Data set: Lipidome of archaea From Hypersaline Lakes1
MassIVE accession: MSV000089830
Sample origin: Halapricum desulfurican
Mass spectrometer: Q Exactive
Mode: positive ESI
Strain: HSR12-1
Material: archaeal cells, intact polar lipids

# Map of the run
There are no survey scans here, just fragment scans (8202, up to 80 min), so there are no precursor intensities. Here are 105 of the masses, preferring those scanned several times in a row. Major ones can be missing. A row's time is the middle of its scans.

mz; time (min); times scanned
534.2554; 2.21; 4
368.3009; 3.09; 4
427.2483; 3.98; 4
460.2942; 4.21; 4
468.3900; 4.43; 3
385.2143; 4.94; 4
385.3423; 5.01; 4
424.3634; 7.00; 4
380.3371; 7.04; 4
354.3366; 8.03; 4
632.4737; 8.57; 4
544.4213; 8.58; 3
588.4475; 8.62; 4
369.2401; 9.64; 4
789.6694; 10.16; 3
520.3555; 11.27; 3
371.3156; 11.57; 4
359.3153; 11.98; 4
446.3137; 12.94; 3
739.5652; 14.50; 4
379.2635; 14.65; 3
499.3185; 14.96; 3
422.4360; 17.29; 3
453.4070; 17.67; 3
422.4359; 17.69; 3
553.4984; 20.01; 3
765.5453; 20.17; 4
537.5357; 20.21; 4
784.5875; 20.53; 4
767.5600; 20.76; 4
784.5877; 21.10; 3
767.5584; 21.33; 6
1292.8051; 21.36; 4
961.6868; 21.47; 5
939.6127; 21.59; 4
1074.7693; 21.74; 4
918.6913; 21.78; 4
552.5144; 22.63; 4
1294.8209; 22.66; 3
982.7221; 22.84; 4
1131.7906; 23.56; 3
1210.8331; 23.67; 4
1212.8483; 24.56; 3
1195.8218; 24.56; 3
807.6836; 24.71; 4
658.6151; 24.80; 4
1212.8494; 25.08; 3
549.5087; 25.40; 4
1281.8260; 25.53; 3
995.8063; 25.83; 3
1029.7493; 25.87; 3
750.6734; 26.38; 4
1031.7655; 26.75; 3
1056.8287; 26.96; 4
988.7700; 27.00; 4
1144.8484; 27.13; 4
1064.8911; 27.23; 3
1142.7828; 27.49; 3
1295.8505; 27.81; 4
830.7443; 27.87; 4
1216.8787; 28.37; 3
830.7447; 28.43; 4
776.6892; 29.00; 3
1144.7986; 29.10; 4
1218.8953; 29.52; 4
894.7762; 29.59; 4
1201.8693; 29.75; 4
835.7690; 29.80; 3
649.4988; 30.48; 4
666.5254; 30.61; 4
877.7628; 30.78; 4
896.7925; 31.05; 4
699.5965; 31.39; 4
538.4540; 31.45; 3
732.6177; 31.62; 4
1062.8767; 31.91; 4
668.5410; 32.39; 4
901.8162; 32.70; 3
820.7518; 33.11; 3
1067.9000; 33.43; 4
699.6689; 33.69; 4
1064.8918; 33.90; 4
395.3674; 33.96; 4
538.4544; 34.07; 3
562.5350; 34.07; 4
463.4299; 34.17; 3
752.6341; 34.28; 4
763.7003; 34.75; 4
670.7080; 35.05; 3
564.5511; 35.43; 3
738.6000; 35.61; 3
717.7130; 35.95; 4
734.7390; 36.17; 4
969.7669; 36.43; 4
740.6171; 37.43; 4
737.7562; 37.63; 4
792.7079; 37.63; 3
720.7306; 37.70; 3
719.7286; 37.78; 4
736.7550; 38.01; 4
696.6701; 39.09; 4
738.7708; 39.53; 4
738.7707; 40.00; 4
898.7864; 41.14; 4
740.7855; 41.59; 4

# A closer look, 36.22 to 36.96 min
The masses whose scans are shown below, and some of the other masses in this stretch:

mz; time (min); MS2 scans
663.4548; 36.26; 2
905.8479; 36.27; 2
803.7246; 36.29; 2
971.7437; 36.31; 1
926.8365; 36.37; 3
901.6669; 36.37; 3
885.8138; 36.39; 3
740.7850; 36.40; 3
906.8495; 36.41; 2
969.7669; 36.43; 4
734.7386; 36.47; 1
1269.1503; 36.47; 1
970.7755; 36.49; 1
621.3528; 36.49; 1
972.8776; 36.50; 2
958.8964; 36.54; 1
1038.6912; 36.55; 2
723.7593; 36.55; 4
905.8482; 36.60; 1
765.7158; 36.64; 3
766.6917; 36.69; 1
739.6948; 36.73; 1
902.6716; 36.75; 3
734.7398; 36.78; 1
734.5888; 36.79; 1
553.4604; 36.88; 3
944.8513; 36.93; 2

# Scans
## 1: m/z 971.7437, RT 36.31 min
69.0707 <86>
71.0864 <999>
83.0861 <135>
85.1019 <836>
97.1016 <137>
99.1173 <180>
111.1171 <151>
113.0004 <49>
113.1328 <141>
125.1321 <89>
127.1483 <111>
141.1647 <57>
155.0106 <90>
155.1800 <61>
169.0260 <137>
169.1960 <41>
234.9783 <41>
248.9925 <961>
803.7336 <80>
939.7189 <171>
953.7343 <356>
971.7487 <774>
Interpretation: Precursor loses CH4O to 939.7189. Low-mass fragments fit 155.1800 C11H23+, 141.1647 C10H21+, 127.1483 C9H19+, 113.1328 C8H17+, 111.1171 C8H15+, 99.1173 C7H15+, 97.1016 C7H13+, 85.1019 C6H13+, 83.0861 C6H11+, 71.0864 C5H11+, 69.0707 C5H9+. No formula scored well. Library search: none.

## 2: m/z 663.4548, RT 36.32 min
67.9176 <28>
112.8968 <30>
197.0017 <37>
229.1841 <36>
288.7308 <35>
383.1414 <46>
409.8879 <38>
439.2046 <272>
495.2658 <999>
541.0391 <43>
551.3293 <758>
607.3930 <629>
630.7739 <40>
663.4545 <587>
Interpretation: Likely Tris(2,4-di-tert-butylphenyl)phosphate, CC(C)(C)c1ccc(OP(=O)(Oc2ccc(C(C)(C)C)cc2C(C)(C)C)Oc2ccc(C(C)(C)C)cc2C(C)(C)C)c(C(C)(C)C)c1 (C42H63O4P, [M+H]+).

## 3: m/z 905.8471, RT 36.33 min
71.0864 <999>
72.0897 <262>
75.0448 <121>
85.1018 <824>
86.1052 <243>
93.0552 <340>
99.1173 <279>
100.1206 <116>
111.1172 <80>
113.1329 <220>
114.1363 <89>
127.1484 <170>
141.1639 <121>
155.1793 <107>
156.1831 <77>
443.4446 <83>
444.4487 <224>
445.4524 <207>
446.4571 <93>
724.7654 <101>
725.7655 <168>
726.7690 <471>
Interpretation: Low-mass fragments fit 127.1484 C9H19+, 113.1329 C8H17+, 111.1172 C8H15+, 99.1173 C7H15+, 93.0552 C3H9O3+, 85.1018 C6H13+, 75.0448 C3H7O2+, 71.0864 C5H11+. No formula scored well. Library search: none.

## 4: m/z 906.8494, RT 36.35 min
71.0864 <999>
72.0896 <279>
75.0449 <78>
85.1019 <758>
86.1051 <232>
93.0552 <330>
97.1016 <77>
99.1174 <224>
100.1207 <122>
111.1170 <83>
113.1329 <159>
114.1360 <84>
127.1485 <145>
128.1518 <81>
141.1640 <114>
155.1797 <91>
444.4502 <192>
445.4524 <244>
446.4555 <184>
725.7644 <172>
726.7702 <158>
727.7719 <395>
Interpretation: Ion formula probably C57H112NO6+. (p = 0.84).
Annotated peaks: 727.7719 C51H99O+; 155.1797 C11H23+; 141.1640 C10H21+; 127.1485 C9H19+; 113.1329 C8H17+; 111.1170 C8H15+; 99.1174 C7H15+; 97.1016 C7H13+; 93.0552 C3H9O3+; 85.1019 C6H13+; 75.0449 C3H7O2+; 71.0864 C5H11+

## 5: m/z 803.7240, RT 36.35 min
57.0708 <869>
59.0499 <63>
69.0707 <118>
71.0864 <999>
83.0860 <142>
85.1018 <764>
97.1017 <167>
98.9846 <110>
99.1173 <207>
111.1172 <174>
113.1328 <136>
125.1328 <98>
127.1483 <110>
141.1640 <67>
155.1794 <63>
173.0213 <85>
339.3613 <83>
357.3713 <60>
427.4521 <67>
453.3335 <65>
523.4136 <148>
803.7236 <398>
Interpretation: Ion formula probably C48H100O6P+. (p = 0.56).
Annotated peaks: 803.7236 C48H100O6P+ (precursor); 523.4136 C28H60O6P+; 427.4521 C28H59O2+; 173.0213 C3H10O6P+; 155.1794 C11H23+; 141.1640 C10H21+; 127.1483 C9H19+; 125.1328 C9H17+; 113.1328 C8H17+; 111.1172 C8H15+; 99.1173 C7H15+; 98.9846 H4O4P+; 97.1017 C7H13+; 85.1018 C6H13+; 83.0860 C6H11+; 71.0864 C5H11+; 69.0707 C5H9+; 59.0499 C3H7O+; 57.0708 C4H9+

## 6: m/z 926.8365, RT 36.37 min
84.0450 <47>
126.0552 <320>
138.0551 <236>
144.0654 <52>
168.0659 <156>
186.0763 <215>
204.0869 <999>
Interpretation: Low-mass fragments fit 168.0659 C8H10NO3+, 138.0551 C7H8NO2+, 126.0552 C6H8NO2+. No formula scored well. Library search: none.

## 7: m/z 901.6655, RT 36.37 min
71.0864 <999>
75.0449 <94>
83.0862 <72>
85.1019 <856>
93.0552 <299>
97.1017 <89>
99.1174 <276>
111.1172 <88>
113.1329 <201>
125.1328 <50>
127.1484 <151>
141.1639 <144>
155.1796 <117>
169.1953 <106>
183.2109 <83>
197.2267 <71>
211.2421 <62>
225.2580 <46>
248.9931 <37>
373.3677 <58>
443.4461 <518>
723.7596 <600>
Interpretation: Ion formula probably C47H99O11P2+. (p = 0.71).
Possible structures for C47H98O11P2 [M+H]+ (probability): PGP-Me, COP(=O)(O)OCC(O)COP(=O)(O)OCC(COCCC(C)CCCC(C)CCCC(C)CCCC(C)C)OCCC(C)CCCC(C)CCCC(C)CCCC(C)C 17%; not listed 83%
Annotated peaks: 225.2580 C16H33+; 211.2421 C15H31+; 197.2267 C14H29+; 183.2109 C13H27+; 169.1953 C12H25+; 155.1796 C11H23+; 141.1639 C10H21+; 127.1484 C9H19+; 125.1328 C9H17+; 113.1329 C8H17+; 111.1172 C8H15+; 99.1174 C7H15+; 97.1017 C7H13+; 93.0552 C3H9O3+; 85.1019 C6H13+; 83.0862 C6H11+; 75.0449 C3H7O2+; 71.0864 C5H11+

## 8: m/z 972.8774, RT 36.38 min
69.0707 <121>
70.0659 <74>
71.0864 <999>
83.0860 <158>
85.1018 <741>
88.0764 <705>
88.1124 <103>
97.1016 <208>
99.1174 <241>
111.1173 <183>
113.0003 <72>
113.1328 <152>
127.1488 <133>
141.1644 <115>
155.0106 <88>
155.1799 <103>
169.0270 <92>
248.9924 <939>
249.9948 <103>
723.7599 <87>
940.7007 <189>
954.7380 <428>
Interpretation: Low-mass fragments fit 155.1799 C11H23+, 141.1644 C10H21+, 127.1488 C9H19+, 113.1328 C8H17+, 111.1173 C8H15+, 99.1174 C7H15+, 97.1016 C7H13+, 88.1124 C5H14N+, 88.0764 C4H10NO+, 85.1018 C6H13+, 83.0860 C6H11+, 70.0659 C4H8N+, 69.0707 C5H9+. No formula scored well. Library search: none.

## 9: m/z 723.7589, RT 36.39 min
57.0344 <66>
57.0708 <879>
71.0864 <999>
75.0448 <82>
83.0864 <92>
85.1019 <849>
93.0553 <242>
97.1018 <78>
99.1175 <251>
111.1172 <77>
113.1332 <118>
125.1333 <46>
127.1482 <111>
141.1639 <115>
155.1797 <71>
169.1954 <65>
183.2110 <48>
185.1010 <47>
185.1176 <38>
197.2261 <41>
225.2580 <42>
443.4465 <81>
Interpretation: Ion C48H99O3+, likely [M+H]+ of C48H98O3; structure open. (p = 0.86).
Possible structures for C48H98O3 [M+H]+ (probability): CC(C)CCCC(C)CCCC(C)CCCC(C)CCCC(C)CCOC(CO)COCCC(C)CCCC(C)CCCC(C)CCCC(C)C 8%; CC(C)CCCC(C)CCCC(C)CCCC(C)CCCC(C)CCOCC(CO)OCCC(C)CCCC(C)CCCC(C)CCCC(C)C (in silico) 3%; not listed 89%
Annotated peaks: 225.2580 C16H33+; 183.2110 C13H27+; 169.1954 C12H25+; 155.1797 C11H23+; 141.1639 C10H21+; 127.1482 C9H19+; 125.1333 C9H17+; 113.1332 C8H17+; 111.1172 C8H15+; 99.1175 C7H15+; 97.1018 C7H13+; 93.0553 C3H9O3+; 85.1019 C6H13+; 83.0864 C6H11+; 75.0448 C3H7O2+; 71.0864 C5H11+; 57.0708 C4H9+; 57.0344 C3H5O+

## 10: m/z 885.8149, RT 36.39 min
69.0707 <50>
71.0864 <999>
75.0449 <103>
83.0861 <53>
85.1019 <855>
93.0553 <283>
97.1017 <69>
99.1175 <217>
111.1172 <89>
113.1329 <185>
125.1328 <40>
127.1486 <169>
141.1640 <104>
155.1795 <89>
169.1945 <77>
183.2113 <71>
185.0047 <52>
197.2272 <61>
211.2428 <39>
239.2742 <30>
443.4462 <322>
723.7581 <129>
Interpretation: Low-mass fragments fit 141.1640 C10H21+, 127.1486 C9H19+, 113.1329 C8H17+, 111.1172 C8H15+, 99.1175 C7H15+, 97.1017 C7H13+, 93.0553 C3H9O3+, 85.1019 C6H13+, 83.0861 C6H11+, 75.0449 C3H7O2+, 69.0707 C5H9+. No formula scored well. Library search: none.

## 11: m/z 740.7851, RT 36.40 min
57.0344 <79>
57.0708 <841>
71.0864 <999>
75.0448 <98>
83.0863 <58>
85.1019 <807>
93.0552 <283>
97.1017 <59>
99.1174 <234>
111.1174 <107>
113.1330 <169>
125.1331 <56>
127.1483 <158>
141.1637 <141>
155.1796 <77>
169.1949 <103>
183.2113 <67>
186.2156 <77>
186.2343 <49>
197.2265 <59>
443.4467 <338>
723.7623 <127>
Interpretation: Ion C48H102NO3+, likely [M+NH4]+ of C48H98O3; structure open. (p = 0.80).
Annotated peaks: 723.7623 C48H99O3+ (NH3 lost); 443.4467 C28H59O3+; 197.2265 C14H29+; 183.2113 C13H27+; 169.1949 C12H25+; 155.1796 C11H23+; 141.1637 C10H21+; 127.1483 C9H19+; 125.1331 C9H17+; 113.1330 C8H17+; 111.1174 C8H15+; 99.1174 C7H15+; 97.1017 C7H13+; 93.0552 C3H9O3+; 85.1019 C6H13+; 83.0863 C6H11+; 75.0448 C3H7O2+; 71.0864 C5H11+; 57.0708 C4H9+; 57.0344 C3H5O+

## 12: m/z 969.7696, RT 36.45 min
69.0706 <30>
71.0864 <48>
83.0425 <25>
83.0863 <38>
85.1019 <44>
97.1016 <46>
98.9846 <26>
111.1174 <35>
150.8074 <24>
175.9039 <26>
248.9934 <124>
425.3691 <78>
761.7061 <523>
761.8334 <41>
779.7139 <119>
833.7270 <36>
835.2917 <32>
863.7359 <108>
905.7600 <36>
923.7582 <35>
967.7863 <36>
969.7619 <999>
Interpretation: Low-mass fragments fit 111.1174 C8H15+, 97.1016 C7H13+, 85.1019 C6H13+, 83.0863 C6H11+, 69.0706 C5H9+. No formula scored well. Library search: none.

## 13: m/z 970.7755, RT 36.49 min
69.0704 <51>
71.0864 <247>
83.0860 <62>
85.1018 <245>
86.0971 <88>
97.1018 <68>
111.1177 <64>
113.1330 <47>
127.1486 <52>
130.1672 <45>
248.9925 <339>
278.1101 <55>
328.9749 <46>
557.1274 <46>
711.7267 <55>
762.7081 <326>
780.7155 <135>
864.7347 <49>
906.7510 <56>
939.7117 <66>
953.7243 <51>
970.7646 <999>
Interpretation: Low-mass fragments fit 127.1486 C9H19+, 113.1330 C8H17+, 111.1177 C8H15+, 97.1018 C7H13+, 86.0971 C5H12N+, 85.1018 C6H13+, 83.0860 C6H11+, 69.0704 C5H9+. Commonly read as 86.0971 (leucine or isoleucine immonium), though other structures fit. No formula scored well. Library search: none.

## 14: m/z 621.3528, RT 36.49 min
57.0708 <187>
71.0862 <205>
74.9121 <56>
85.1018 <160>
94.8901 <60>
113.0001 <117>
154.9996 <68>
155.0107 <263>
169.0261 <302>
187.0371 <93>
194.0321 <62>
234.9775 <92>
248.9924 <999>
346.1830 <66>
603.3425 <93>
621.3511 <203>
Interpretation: Ion C27H59O11P2+, likely [M+H]+ of C27H58O11P2; structure open. (p = 0.93).
Annotated peaks: 621.3511 C27H59O11P2+ (precursor); 234.9775 C3H9O8P2+; 187.0371 C4H12O6P+; 169.0261 C4H10O5P+; 155.0107 C3H8O5P+; 113.0001 CH6O4P+; 85.1018 C6H13+; 71.0862 C5H11+; 57.0708 C4H9+

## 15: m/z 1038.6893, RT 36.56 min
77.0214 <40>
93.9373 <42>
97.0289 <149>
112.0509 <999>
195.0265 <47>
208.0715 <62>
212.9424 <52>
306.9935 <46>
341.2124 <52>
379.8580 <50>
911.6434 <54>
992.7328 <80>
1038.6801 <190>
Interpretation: [M+H]+ of C52H101N3O13P2; a weak lead is CDP-2,3-bis-O-(phytanyl)-glycerol, CC(C)CCCC(C)CCCC(C)CCCC(C)CCOCC(COP(=O)(O)OP(=O)(O)OCC1OC(n2ccc(N)nc2=O)C(O)C1O)OCCC(C)CCCC(C)CCCC(C)CCCC(C)C or something close to it. (p = 0.51).
Possible structures for C52H101N3O13P2 [M+H]+ (probability): CDP-2,3-bis-O-(phytanyl)-glycerol, CC(C)CCCC(C)CCCC(C)CCCC(C)CCOCC(COP(=O)(O)OP(=O)(O)OCC1OC(n2ccc(N)nc2=O)C(O)C1O)OCCC(C)CCCC(C)CCCC(C)CCCC(C)C 29%; not listed 71%
Annotated peaks: 306.9935 C13H9O5P2+; 195.0265 C4H7N2O7+; 112.0509 C4H6N3O+; 97.0289 C5H5O2+

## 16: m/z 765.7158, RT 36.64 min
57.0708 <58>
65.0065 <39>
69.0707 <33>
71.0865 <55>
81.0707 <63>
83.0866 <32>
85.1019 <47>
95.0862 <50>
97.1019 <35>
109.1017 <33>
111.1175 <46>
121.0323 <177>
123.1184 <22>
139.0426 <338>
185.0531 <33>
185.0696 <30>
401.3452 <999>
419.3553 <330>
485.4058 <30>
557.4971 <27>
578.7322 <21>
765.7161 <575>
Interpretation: Low-mass fragments fit 95.0862 C7H11+, 81.0707 C6H9+. No formula scored well. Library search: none.

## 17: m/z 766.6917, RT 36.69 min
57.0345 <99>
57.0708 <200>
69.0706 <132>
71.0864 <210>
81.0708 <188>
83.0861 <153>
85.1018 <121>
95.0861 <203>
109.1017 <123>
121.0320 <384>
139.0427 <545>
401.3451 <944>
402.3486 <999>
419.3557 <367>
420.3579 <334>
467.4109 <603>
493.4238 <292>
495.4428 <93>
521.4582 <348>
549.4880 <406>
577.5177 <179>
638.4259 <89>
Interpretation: Ion formula probably C47H92NO6+.

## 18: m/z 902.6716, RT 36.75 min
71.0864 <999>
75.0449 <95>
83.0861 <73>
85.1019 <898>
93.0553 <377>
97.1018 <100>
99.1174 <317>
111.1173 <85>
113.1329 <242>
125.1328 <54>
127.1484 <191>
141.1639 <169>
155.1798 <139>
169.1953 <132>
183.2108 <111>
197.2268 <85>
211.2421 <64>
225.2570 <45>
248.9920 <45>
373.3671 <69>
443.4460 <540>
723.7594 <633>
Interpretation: Ion C47H99O11P2+, likely [M+H]+ of C47H98O11P2; structure open. What was isolated is the M+1 isotope of that ion. (p = 0.72)

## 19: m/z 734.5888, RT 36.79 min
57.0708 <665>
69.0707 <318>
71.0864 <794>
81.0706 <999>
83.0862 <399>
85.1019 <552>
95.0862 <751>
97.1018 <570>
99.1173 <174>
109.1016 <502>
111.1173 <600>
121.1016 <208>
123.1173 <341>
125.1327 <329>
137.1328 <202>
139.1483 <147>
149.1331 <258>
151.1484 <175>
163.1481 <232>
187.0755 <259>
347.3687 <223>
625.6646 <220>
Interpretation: Ion C51H76NO2+, likely [M+NH4]+ of C51H72O2; structure open. (p = 0.88).
Possible structures for C51H72O2 [M+NH4]+ (probability): MK-8, CC(C)=CCCC(C)=CCCC(C)=CCCC(C)=CCCC(C)=CCCC(C)=CCCC(C)=CCCC(C)=CCC1=C(C)C(=O)c2ccccc2C1=O 28%; CC(C)=CCCC(C)=CCCC(C)=CCCC(C)=CCCC(C)=CCCC(C)=CCCC(C)=CCCC(C)=CCC1=CC(=O)c2c(C)cccc2C1=O 7%; CCC(C)=CCCC(C)=CCCC(C)=CCCC(C)=CCCC(C)=CCCC(C)=CCCC(C)=CCCC(C)=CCC1=CC(=O)c2ccccc2C1=O 5%; not listed 60%
Annotated peaks: 347.3687 C25H47+; 187.0755 C12H11O2+; 163.1481 C12H19+; 151.1484 C11H19+; 149.1331 C11H17+; 139.1483 C10H19+; 137.1328 C10H17+; 125.1327 C9H17+; 123.1173 C9H15+; 121.1016 C9H13+; 111.1173 C8H15+; 109.1016 C8H13+; 99.1173 C7H15+; 97.1018 C7H13+; 95.0862 C7H11+; 85.1019 C6H13+; 83.0862 C6H11+; 81.0706 C6H9+; 71.0864 C5H11+; 69.0707 C5H9+; 57.0708 C4H9+

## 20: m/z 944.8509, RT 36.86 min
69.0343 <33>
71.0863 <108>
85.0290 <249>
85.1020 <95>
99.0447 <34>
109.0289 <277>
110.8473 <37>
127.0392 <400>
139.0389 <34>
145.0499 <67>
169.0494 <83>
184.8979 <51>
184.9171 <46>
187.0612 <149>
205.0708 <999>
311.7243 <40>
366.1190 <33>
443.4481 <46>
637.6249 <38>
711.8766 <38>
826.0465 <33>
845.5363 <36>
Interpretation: Low-mass fragments fit 127.0392 C6H7O3+, 109.0289 C6H5O2+, 85.1020 C6H13+, 85.0290 C4H5O2+, 71.0863 C5H11+. No formula scored well. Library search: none.

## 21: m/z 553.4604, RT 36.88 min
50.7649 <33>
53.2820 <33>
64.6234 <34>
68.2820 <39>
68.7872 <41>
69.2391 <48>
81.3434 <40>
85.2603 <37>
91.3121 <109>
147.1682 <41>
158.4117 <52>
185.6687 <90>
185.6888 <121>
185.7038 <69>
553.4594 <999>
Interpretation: Composition C35H62NaO3+; not identified further. Another ion of the same compound would help confirm this.

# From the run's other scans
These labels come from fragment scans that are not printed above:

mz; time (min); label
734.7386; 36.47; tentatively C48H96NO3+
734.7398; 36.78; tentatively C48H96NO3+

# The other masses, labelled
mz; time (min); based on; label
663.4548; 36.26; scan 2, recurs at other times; likely Tris(2,4-di-tert-butylphenyl)phosphate, C42H63O4P [M+H]+, usually a lab contaminant (perhaps background, or a peak's tail)
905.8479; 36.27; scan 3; not assigned
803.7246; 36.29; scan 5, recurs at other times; tentatively C48H100O6P+ (perhaps background, or a peak's tail)
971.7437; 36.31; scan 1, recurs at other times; not assigned (perhaps background, or a peak's tail)
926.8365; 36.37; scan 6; not assigned
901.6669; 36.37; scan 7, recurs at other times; tentatively C47H99O11P2+ (perhaps background, or a peak's tail)
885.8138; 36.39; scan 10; not assigned
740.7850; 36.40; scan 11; probably C48H98O3 [M+NH4]+
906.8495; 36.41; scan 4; tentatively C57H112NO6+
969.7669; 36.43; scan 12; not assigned
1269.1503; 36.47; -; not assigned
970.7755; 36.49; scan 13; not assigned
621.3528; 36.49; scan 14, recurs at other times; probably C27H58O11P2 [M+H]+ (perhaps background, or a peak's tail)
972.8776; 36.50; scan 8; not assigned
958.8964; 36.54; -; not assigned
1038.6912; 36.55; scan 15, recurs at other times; tentatively CDP-2,3-bis-O-(phytanyl)-glycerol or an isomer, C52H101N3O13P2 [M+H]+ (perhaps background, or a peak's tail)
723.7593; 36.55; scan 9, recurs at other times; probably C48H98O3 [M+H]+ (perhaps background, or a peak's tail)
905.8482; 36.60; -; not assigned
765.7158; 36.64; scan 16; not assigned
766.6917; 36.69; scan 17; tentatively C47H92NO6+
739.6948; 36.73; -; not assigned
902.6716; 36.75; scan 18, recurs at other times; perhaps an isotope peak of C47H99O11P2+ (perhaps background, or a peak's tail)
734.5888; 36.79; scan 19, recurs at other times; probably C51H72O2 [M+NH4]+ (perhaps background, or a peak's tail)
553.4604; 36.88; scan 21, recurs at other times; probably C35H62NaO3+ (perhaps background, or a peak's tail)
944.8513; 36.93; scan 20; not assigned